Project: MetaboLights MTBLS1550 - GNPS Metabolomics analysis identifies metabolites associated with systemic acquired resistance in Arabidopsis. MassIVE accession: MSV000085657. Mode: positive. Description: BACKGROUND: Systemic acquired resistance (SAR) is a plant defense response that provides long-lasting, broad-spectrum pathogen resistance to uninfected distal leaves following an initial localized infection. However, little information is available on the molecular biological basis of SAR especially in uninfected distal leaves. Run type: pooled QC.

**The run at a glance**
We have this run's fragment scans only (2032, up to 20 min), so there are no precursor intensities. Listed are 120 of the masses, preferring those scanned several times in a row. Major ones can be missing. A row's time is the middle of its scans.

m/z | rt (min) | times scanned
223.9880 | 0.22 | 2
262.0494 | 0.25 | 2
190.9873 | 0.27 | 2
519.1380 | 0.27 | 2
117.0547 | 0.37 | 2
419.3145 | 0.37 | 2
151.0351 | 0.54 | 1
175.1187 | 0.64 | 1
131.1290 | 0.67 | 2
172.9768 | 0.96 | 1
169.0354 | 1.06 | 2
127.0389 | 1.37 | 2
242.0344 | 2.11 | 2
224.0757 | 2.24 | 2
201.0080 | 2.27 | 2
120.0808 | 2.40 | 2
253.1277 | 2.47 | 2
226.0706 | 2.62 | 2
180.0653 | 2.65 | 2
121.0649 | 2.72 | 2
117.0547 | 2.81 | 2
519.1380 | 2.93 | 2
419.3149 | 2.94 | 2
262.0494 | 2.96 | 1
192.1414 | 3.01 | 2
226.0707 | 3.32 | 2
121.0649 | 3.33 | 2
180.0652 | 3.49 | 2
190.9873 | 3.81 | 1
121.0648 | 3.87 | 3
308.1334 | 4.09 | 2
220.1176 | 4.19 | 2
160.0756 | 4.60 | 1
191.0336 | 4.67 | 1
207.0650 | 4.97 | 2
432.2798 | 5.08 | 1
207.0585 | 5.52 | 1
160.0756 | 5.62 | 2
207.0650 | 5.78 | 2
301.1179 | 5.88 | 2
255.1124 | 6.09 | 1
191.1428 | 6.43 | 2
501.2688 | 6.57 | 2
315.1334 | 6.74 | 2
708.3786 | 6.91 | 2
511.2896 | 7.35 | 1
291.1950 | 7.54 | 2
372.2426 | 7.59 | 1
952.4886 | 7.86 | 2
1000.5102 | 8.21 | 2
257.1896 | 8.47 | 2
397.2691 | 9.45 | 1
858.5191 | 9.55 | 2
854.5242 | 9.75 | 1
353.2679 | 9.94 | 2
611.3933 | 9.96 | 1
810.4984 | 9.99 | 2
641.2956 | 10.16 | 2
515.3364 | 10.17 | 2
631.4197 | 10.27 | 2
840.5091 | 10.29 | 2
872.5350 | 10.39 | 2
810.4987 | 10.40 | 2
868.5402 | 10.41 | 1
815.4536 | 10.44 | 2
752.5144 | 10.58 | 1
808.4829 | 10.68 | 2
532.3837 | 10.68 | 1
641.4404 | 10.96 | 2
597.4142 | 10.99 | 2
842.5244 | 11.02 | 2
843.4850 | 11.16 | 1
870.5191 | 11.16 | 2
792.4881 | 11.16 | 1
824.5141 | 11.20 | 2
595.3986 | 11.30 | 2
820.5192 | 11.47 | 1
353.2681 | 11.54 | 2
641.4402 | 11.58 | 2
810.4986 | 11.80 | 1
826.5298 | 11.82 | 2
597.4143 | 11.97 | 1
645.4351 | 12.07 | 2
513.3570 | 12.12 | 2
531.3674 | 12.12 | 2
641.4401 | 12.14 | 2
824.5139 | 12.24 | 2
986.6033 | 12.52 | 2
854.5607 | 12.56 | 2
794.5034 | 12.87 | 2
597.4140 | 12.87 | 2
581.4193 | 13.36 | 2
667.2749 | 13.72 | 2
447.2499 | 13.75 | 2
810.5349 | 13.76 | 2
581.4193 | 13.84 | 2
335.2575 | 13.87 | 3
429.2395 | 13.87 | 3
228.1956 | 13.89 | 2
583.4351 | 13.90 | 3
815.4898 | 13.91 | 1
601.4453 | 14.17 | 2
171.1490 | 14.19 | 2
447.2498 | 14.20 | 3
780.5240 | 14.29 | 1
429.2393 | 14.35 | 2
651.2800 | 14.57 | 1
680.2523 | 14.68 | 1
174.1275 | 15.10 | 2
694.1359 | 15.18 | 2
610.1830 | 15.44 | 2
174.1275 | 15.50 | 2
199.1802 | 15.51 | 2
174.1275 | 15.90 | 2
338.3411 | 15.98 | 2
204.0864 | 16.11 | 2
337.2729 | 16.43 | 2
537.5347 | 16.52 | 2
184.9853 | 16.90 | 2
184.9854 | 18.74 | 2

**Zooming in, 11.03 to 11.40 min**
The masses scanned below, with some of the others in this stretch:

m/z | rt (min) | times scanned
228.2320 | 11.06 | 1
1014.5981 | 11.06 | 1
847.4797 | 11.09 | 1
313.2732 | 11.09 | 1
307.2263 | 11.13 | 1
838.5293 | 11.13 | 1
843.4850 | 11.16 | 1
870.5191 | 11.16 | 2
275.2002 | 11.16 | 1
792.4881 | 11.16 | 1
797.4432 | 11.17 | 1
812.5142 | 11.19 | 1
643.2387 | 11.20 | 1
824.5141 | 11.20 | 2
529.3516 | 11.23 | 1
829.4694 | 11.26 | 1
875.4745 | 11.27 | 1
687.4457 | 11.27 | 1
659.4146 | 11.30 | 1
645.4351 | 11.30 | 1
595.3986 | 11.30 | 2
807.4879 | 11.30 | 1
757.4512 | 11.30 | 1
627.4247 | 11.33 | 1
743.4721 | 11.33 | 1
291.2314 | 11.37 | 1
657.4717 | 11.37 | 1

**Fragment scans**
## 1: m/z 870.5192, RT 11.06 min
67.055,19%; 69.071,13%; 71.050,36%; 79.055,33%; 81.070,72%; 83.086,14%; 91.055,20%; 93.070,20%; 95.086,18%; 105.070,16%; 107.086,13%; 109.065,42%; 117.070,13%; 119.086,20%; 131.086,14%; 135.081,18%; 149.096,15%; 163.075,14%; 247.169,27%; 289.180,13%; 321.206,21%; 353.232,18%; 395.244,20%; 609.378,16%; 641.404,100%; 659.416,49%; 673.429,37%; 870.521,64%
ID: Small ions: 149.096 C10H13O+, 135.081 C9H11O+, 131.086 C10H11+, 119.086 C9H11+, 117.070 C9H9+, 109.065 C7H9O+, 107.086 C8H11+, 105.070 C8H9+, 95.086 C7H11+, 93.070 C7H9+, 91.055 C7H7+, 83.086 C6H11+, 81.070 C6H9+, 79.055 C6H7+, 71.050 C4H7O+. No confident formula. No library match.

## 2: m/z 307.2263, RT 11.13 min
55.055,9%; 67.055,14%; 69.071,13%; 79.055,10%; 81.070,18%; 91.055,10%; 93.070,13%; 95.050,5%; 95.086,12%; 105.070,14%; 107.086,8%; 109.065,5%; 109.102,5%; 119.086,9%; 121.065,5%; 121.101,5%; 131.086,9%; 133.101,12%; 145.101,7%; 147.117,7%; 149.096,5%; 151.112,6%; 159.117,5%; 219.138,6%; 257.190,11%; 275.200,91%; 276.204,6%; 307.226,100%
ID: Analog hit: FA 18:2;O3 | [M+H-2H2O]+ | delta +14.0157 | +CH2. That gives C19H31O3+. Suggests one more CH2 (methylated form or homolog). The scaffold is a hypothesis.
Fragment ions:
307.226 C19H31O3+ (precursor)
275.200 C18H27O2+ loss of CH4O
257.190 C18H25O+
159.117 C12H15+
151.112 C10H15O+
149.096 C10H13O+
147.117 C11H15+
145.101 C11H13+
133.101 C10H13+
131.086 C10H11+
121.101 C9H13+
121.065 C8H9O+
119.086 C9H11+
109.102 C8H13+
109.065 C7H9O+
107.086 C8H11+
105.070 C8H9+
95.086 C7H11+
95.050 C6H7O+
93.070 C7H9+
91.055 C7H7+
81.070 C6H9+
79.055 C6H7+
69.071 C5H9+
67.055 C5H7+
55.055 C4H7+

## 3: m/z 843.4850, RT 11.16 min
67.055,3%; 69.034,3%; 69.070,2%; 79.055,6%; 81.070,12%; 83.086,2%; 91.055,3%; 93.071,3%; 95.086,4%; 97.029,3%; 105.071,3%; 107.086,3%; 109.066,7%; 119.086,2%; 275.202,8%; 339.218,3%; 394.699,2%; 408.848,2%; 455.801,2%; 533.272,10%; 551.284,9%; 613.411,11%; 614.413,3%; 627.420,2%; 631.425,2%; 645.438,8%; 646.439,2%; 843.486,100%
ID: Small ions: 119.086 C9H11+, 109.066 C7H9O+, 107.086 C8H11+, 105.071 C8H9+, 97.029 C5H5O2+, 93.071 C7H9+, 91.055 C7H7+, 83.086 C6H11+, 81.070 C6H9+, 79.055 C6H7+, 69.070 C5H9+, 67.055 C5H7+. No confident formula. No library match.

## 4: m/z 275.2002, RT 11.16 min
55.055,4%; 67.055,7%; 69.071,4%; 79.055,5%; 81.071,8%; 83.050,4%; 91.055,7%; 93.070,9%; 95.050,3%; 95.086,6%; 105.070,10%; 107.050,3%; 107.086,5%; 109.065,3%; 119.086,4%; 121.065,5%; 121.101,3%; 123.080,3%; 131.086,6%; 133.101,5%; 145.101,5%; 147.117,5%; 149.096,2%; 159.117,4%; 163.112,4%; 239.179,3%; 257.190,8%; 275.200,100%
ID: The ion is C18H27O2+. Confidence 1.00.
Fragment ions:
275.200 C18H27O2+ (precursor)
257.190 C18H25O+ loss of H2O
163.112 C11H15O+
159.117 C12H15+
149.096 C10H13O+
147.117 C11H15+
145.101 C11H13+
133.101 C10H13+
131.086 C10H11+
123.080 C8H11O+
121.101 C9H13+
121.065 C8H9O+
119.086 C9H11+
109.065 C7H9O+
107.086 C8H11+
107.050 C7H7O+
105.070 C8H9+
95.086 C7H11+
95.050 C6H7O+
93.070 C7H9+
91.055 C7H7+
83.050 C5H7O+
81.071 C6H9+
79.055 C6H7+
69.071 C5H9+
67.055 C5H7+
55.055 C4H7+

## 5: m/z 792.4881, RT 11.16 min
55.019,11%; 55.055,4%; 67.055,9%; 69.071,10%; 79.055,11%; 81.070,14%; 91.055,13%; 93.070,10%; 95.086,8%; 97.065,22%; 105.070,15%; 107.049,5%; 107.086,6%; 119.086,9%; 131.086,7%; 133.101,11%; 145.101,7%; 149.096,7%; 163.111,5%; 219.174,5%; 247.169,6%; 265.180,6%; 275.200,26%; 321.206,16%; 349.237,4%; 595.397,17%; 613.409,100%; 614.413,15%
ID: Tentatively arabidopside A, CCC=CCC1C(=O)C=CC1CCCCCCCC(=O)OCC(COC1OC(CO)C(O)C(O)C1O)OC(=O)CCCCCC1C=CC(=O)C1CC=CCC or a related isomer (C43H66O12, [M+NH4]+). Confidence 0.52.
Ranked candidates for C43H66O12 [M+NH4]+:
arabidopside A, CCC=CCC1C(=O)C=CC1CCCCCCCC(=O)OCC(COC1OC(CO)C(O)C(O)C1O)OC(=O)CCCCCC1C=CC(=O)C1CC=CCC (41%)
CCC=CCC1C(=O)C=CC1CCCCCCCC(=O)OC(COC(=O)CCCCCC1C=CC(=O)C1CC=CCC)COC1OC(CO)C(O)C(O)C1O (in silico) (6%)
other (53%)
Fragment ions:
613.409 C37H57O7+
321.206 C19H29O4+
275.200 C18H27O2+
265.180 C16H25O3+
247.169 C16H23O2+
219.174 C15H23O+
163.111 C11H15O+
149.096 C10H13O+
145.101 C11H13+
133.101 C10H13+
131.086 C10H11+
119.086 C9H11+
107.086 C8H11+
107.049 C7H7O+
105.070 C8H9+
97.065 C6H9O+
95.086 C7H11+
93.070 C7H9+
91.055 C7H7+
81.070 C6H9+
79.055 C6H7+
69.071 C5H9+
67.055 C5H7+
55.055 C4H7+
55.019 C3H3O+

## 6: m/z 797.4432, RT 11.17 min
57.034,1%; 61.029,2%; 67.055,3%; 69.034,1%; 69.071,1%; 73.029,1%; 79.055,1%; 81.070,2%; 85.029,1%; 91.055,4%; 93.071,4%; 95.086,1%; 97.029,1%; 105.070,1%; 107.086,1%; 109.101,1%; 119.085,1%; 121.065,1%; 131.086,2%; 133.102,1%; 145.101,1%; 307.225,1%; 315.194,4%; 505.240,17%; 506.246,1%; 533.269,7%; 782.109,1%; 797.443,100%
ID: Comes out with scan 5, and together they fit one molecule, C43H66O12, as [M+NH4]+ there and [M+Na]+ here. So this ion is probably C43H66NaO12+.

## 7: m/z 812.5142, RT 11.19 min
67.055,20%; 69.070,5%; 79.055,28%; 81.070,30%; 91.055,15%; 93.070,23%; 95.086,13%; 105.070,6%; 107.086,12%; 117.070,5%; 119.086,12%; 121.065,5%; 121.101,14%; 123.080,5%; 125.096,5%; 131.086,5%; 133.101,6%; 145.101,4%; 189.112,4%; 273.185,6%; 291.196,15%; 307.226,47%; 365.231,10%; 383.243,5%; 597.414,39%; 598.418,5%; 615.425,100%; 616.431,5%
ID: Best ion formula, uncertain: C43H74NO13+. Confidence 0.56.
Fragment ions:
615.425 C37H59O7+
383.243 C21H35O6+
291.196 C18H27O3+
273.185 C18H25O2+
189.112 C9H17O4+
145.101 C11H13+
133.101 C10H13+
131.086 C10H11+
125.096 C8H13O+
123.080 C8H11O+
121.101 C9H13+
121.065 C8H9O+
119.086 C9H11+
117.070 C9H9+
107.086 C8H11+
105.070 C8H9+
95.086 C7H11+
93.070 C7H9+
91.055 C7H7+
81.070 C6H9+
79.055 C6H7+
69.070 C5H9+
67.055 C5H7+

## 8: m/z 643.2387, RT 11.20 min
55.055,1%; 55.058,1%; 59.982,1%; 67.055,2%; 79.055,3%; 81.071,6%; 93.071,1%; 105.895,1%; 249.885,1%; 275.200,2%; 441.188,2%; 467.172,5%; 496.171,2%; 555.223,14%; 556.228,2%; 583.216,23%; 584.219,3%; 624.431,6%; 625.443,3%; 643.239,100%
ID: Small ions: 93.071 C7H9+, 81.071 C6H9+, 79.055 C6H7+. No confident formula. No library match.

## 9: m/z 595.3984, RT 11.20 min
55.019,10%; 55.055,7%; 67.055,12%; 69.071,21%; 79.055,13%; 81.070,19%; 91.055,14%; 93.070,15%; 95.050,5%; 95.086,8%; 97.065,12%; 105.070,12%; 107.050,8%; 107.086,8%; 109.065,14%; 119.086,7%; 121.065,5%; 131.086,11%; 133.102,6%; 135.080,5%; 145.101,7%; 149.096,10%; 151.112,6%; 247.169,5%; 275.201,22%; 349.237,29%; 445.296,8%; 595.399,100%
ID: Formula only (level 4): ion C37H55O6+; adduct uncertain.
Fragment ions:
595.399 C37H55O6+ (precursor)
445.296 C27H41O5+
349.237 C21H33O4+
275.201 C18H27O2+
247.169 C16H23O2+
151.112 C10H15O+
149.096 C10H13O+
145.101 C11H13+
135.080 C9H11O+
133.102 C10H13+
131.086 C10H11+
121.065 C8H9O+
119.086 C9H11+
109.065 C7H9O+
107.086 C8H11+
107.050 C7H7O+
105.070 C8H9+
97.065 C6H9O+
95.086 C7H11+
95.050 C6H7O+
93.070 C7H9+
91.055 C7H7+
81.070 C6H9+
79.055 C6H7+
69.071 C5H9+
67.055 C5H7+
55.055 C4H7+
55.019 C3H3O+

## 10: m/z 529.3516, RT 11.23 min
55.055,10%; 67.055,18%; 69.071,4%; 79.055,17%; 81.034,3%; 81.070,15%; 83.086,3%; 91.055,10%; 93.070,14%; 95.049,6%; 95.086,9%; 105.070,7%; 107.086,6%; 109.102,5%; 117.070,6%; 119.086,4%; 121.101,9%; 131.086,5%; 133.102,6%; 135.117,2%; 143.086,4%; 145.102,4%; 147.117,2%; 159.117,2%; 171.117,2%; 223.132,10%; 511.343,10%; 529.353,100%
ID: The ion is C32H49O6+. Confidence 0.98.
Fragment ions:
529.353 C32H49O6+ (precursor)
511.343 C32H47O5+ loss of H2O
223.132 C13H19O3+
171.117 C13H15+
159.117 C12H15+
147.117 C11H15+
145.102 C11H13+
143.086 C11H11+
135.117 C10H15+
133.102 C10H13+
131.086 C10H11+
121.101 C9H13+
119.086 C9H11+
117.070 C9H9+
109.102 C8H13+
107.086 C8H11+
105.070 C8H9+
95.086 C7H11+
95.049 C6H7O+
93.070 C7H9+
91.055 C7H7+
83.086 C6H11+
81.070 C6H9+
81.034 C5H5O+
79.055 C6H7+
69.071 C5H9+
67.055 C5H7+
55.055 C4H7+

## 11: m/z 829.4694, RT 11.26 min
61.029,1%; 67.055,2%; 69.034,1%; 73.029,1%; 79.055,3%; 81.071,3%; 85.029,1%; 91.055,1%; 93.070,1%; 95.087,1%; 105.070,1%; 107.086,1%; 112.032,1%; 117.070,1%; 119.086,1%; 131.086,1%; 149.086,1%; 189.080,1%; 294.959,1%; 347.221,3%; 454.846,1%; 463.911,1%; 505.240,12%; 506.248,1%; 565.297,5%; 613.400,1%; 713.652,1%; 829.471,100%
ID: Ion C44H70NaO13+, likely [M+Na]+ of C44H70O13; structure open.

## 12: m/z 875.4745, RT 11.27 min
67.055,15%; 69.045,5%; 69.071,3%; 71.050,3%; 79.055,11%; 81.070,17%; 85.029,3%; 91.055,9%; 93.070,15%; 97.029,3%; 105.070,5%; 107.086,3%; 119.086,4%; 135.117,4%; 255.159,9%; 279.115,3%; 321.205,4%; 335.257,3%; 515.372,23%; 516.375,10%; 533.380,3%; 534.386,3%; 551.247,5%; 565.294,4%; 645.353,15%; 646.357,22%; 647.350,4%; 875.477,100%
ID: Small ions: 135.117 C10H15+, 119.086 C9H11+, 107.086 C8H11+, 105.070 C8H9+, 97.029 C5H5O2+, 93.070 C7H9+, 91.055 C7H7+, 81.070 C6H9+, 79.055 C6H7+, 69.071 C5H9+, 69.045 C3H5N2+, 67.055 C5H7+. No confident formula. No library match.

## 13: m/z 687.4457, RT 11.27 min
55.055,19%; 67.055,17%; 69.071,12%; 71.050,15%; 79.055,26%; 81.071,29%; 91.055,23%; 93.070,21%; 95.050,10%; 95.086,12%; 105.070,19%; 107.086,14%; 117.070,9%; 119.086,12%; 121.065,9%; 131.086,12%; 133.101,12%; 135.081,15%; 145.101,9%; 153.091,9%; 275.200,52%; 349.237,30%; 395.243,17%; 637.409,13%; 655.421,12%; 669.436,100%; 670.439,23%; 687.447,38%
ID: Best ion formula, uncertain: C40H63O9+. Confidence 0.52.
Fragment ions:
687.447 C40H63O9+ (precursor)
669.436 C40H61O8+ loss of H2O
655.421 C39H59O8+ loss of CH4O
395.243 C22H35O6+
349.237 C21H33O4+
275.200 C18H27O2+
153.091 C9H13O2+
145.101 C11H13+
135.081 C9H11O+
133.101 C10H13+
131.086 C10H11+
121.065 C8H9O+
119.086 C9H11+
117.070 C9H9+
107.086 C8H11+
105.070 C8H9+
95.086 C7H11+
95.050 C6H7O+
93.070 C7H9+
91.055 C7H7+
81.071 C6H9+
79.055 C6H7+
71.050 C4H7O+
69.071 C5H9+
67.055 C5H7+
55.055 C4H7+

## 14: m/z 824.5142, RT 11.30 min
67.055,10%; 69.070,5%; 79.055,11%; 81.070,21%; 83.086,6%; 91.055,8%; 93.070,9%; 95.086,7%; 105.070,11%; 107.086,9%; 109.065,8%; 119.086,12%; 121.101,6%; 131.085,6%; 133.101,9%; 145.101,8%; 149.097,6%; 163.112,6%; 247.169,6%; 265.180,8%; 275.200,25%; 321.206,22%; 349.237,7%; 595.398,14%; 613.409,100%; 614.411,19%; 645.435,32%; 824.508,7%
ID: Comes out with scan 11, and the two masses fit one molecule, C44H70O13, as [M+Na]+ there and [M+NH4]+ here. So this ion is probably C44H74NO13+.
Fragment ions:
824.508 C44H74NO13+ (precursor)
613.409 C37H57O7+
349.237 C21H33O4+
321.206 C19H29O4+
275.200 C18H27O2+
265.180 C16H25O3+
247.169 C16H23O2+
163.112 C11H15O+
149.097 C10H13O+
145.101 C11H13+
133.101 C10H13+
131.085 C10H11+
121.101 C9H13+
119.086 C9H11+
109.065 C7H9O+
107.086 C8H11+
105.070 C8H9+
95.086 C7H11+
93.070 C7H9+
91.055 C7H7+
83.086 C6H11+
81.070 C6H9+
79.055 C6H7+
69.070 C5H9+
67.055 C5H7+

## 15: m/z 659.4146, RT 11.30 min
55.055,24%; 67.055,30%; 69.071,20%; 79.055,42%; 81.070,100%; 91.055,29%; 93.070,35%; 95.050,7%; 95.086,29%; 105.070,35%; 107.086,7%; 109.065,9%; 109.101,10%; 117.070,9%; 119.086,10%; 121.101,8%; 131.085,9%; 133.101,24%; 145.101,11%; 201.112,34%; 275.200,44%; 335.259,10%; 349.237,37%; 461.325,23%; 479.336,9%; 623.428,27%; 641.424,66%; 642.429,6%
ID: The ion is C38H59O9+. A better scan would help confirm this. Confidence 0.96.
Fragment ions:
479.336 C28H47O6+
461.325 C28H45O5+
349.237 C21H33O4+
335.259 C21H35O3+
201.112 C10H17O4+
145.101 C11H13+
133.101 C10H13+
131.085 C10H11+
121.101 C9H13+
119.086 C9H11+
117.070 C9H9+
109.101 C8H13+
109.065 C7H9O+
107.086 C8H11+
105.070 C8H9+
95.086 C7H11+
95.050 C6H7O+
93.070 C7H9+
91.055 C7H7+
81.070 C6H9+
79.055 C6H7+
69.071 C5H9+
67.055 C5H7+
55.055 C4H7+

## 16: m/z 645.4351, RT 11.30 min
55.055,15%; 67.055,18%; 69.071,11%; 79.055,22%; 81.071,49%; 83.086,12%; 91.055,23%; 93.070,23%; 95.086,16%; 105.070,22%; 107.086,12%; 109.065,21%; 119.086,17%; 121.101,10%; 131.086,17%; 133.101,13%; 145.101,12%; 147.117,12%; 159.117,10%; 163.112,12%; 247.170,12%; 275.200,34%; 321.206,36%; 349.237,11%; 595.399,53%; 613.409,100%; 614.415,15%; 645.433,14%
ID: Best ion formula, uncertain: C38H61O8+. Confidence 0.78.
Fragment ions:
645.433 C38H61O8+ (precursor)
613.409 C37H57O7+ loss of CH4O
595.399 C37H55O6+
349.237 C21H33O4+
321.206 C19H29O4+
275.200 C18H27O2+
247.170 C16H23O2+
163.112 C11H15O+
159.117 C12H15+
147.117 C11H15+
145.101 C11H13+
133.101 C10H13+
131.086 C10H11+
121.101 C9H13+
119.086 C9H11+
109.065 C7H9O+
107.086 C8H11+
105.070 C8H9+
95.086 C7H11+
93.070 C7H9+
91.055 C7H7+
83.086 C6H11+
81.071 C6H9+
79.055 C6H7+
69.071 C5H9+
67.055 C5H7+
55.055 C4H7+

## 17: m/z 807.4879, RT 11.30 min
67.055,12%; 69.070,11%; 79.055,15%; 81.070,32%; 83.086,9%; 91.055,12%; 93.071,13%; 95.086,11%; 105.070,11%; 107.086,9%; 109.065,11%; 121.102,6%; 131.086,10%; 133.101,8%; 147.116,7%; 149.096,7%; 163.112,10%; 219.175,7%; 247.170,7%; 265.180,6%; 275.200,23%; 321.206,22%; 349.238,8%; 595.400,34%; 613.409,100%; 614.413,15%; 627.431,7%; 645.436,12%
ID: Elutes with scan 11, and together they fit one molecule, C44H70O13, as [M+Na]+ there and [M+H]+ here. That would make the ion C44H71O13+.
Fragment ions:
645.436 C38H61O8+
627.431 C31H63O12+
595.400 C37H55O6+
349.238 C21H33O4+
321.206 C19H29O4+
275.200 C18H27O2+
265.180 C16H25O3+
247.170 C16H23O2+
219.175 C15H23O+
163.112 C11H15O+
149.096 C10H13O+
147.116 C11H15+
133.101 C10H13+
131.086 C10H11+
121.102 C9H13+
109.065 C7H9O+
107.086 C8H11+
105.070 C8H9+
95.086 C7H11+
93.071 C7H9+
91.055 C7H7+
83.086 C6H11+
81.070 C6H9+
79.055 C6H7+
69.070 C5H9+
67.055 C5H7+

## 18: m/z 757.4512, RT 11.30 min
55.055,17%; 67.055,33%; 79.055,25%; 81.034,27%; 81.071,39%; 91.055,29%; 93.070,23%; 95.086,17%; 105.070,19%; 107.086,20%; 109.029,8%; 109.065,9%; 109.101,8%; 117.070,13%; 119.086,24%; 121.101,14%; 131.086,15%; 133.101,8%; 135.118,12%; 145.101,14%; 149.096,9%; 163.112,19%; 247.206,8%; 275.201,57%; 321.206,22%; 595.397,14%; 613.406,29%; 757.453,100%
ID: Small ions: 163.112 C11H15O+, 149.096 C10H13O+, 133.101 C10H13+, 131.086 C10H11+, 121.101 C9H13+, 119.086 C9H11+, 117.070 C9H9+, 109.101 C8H13+, 109.065 C7H9O+, 109.029 C6H5O2+, 107.086 C8H11+, 105.070 C8H9+, 95.086 C7H11+, 93.070 C7H9+, 91.055 C7H7+, 81.071 C6H9+, 81.034 C5H5O+, 79.055 C6H7+, 67.055 C5H7+. No confident formula. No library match.

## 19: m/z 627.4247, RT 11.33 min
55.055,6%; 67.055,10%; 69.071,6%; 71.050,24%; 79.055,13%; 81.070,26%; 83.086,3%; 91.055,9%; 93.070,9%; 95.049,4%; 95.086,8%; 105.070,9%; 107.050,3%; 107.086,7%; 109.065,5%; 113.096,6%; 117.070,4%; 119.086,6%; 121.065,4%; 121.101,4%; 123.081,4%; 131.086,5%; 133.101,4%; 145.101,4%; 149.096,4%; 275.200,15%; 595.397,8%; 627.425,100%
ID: Best ion formula, uncertain: C38H59O7+. Another ion of the same compound would help confirm this. Confidence 0.75.
Fragment ions:
627.425 C38H59O7+ (precursor)
275.200 C18H27O2+
149.096 C10H13O+
145.101 C11H13+
133.101 C10H13+
131.086 C10H11+
123.081 C8H11O+
121.101 C9H13+
121.065 C8H9O+
119.086 C9H11+
117.070 C9H9+
113.096 C7H13O+
109.065 C7H9O+
107.086 C8H11+
107.050 C7H7O+
105.070 C8H9+
95.086 C7H11+
95.049 C6H7O+
93.070 C7H9+
91.055 C7H7+
83.086 C6H11+
81.070 C6H9+
79.055 C6H7+
71.050 C4H7O+
69.071 C5H9+
67.055 C5H7+
55.055 C4H7+

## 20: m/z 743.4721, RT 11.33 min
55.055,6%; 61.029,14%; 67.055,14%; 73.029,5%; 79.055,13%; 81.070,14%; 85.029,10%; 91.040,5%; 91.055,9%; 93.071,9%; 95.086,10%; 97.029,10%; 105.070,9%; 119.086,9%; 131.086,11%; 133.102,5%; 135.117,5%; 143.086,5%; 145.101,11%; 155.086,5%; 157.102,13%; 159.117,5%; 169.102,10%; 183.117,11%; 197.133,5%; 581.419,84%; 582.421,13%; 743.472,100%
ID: Candidate ion formulas, none certain: C43H67O10+ 0.67. The first would be C43H66O10 as [M+H]+. Assuming C43H67O10+: assigned product ions: 581.419 C37H57O5+, 197.133 C15H17+, 183.117 C14H15+, 169.102 C13H13+, 159.117 C12H15+, 157.102 C12H13+, 155.086 C12H11+, 145.101 C11H13+, 143.086 C11H11+, 135.117 C10H15+, 133.102 C10H13+, 131.086 C10H11+, 119.086 C9H11+, 105.070 C8H9+, 97.029 C5H5O2+, 95.086 C7H11+, 93.071 C7H9+, 91.055 C7H7+, 91.040 C3H7O3+, 85.029 C4H5O2+, 81.070 C6H9+, 79.055 C6H7+, 73.029 C3H5O2+, 67.055 C5H7+, 61.029 C2H5O2+, 55.055 C4H7+. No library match.

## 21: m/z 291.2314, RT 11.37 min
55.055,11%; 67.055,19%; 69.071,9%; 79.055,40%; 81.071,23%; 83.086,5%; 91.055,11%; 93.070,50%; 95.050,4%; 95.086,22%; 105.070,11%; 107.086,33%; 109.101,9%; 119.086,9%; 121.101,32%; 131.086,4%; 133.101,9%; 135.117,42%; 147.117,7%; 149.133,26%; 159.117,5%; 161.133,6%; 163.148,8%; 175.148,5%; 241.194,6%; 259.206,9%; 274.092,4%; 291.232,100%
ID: The ion is C19H31O2+. Confidence 1.00. Likely class: Fatty Acyls.
Fragment ions:
291.232 C19H31O2+ (precursor)
259.206 C18H27O+ loss of CH4O
175.148 C13H19+
163.148 C12H19+
161.133 C12H17+
159.117 C12H15+
149.133 C11H17+
147.117 C11H15+
135.117 C10H15+
133.101 C10H13+
131.086 C10H11+
121.101 C9H13+
119.086 C9H11+
109.101 C8H13+
107.086 C8H11+
105.070 C8H9+
95.086 C7H11+
95.050 C6H7O+
93.070 C7H9+
91.055 C7H7+
83.086 C6H11+
81.071 C6H9+
79.055 C6H7+
69.071 C5H9+
67.055 C5H7+
55.055 C4H7+

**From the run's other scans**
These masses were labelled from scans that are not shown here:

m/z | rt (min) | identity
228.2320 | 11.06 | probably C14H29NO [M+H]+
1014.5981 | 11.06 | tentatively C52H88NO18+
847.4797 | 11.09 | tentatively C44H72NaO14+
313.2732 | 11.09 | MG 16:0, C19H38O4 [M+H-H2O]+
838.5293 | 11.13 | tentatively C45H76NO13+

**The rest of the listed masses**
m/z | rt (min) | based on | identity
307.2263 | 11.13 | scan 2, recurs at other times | C19H31O3+ (perhaps background, or a peak's tail)
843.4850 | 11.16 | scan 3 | unknown
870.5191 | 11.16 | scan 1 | unknown
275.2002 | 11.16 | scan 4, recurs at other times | C18H27O2+ (perhaps background, or a peak's tail)
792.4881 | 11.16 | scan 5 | tentatively arabidopside A or an isomer, C43H66O12 [M+NH4]+
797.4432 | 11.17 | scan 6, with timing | probably [M+Na]+ of the molecule that gives 792.4881 (tentatively arabidopside A or an isomer)
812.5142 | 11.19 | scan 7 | tentatively C43H74NO13+
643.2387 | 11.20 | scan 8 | unknown
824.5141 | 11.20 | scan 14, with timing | probably [M+NH4]+ of the molecule that gives 829.4694 (C44H70O13)
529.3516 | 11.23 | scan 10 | C32H49O6+
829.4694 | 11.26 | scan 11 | probably C44H70O13 [M+Na]+
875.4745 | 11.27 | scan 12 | unknown
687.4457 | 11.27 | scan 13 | tentatively C40H63O9+
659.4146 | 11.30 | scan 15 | probably C38H59O9+
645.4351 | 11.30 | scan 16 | tentatively C38H61O8+
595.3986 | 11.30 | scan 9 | C37H55O6+
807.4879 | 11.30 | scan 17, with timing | probably [M+H]+ of the molecule that gives 829.4694 (C44H70O13)
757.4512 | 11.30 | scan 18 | unknown
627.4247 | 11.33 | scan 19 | tentatively C38H59O7+
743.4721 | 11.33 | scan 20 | unknown
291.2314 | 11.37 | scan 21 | C19H31O2+
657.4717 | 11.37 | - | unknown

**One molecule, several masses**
- At 11.16 min, 2 masses probably come from one molecule, tentatively arabidopside A or an isomer (C43H66O12): 792.4881 [M+NH4]+ and 797.4432 [M+Na]+.
- At 11.26 min, 3 masses probably come from one molecule, C44H70O13: 829.4694 [M+Na]+, 807.4879 [M+H]+ and 824.5141 [M+NH4]+.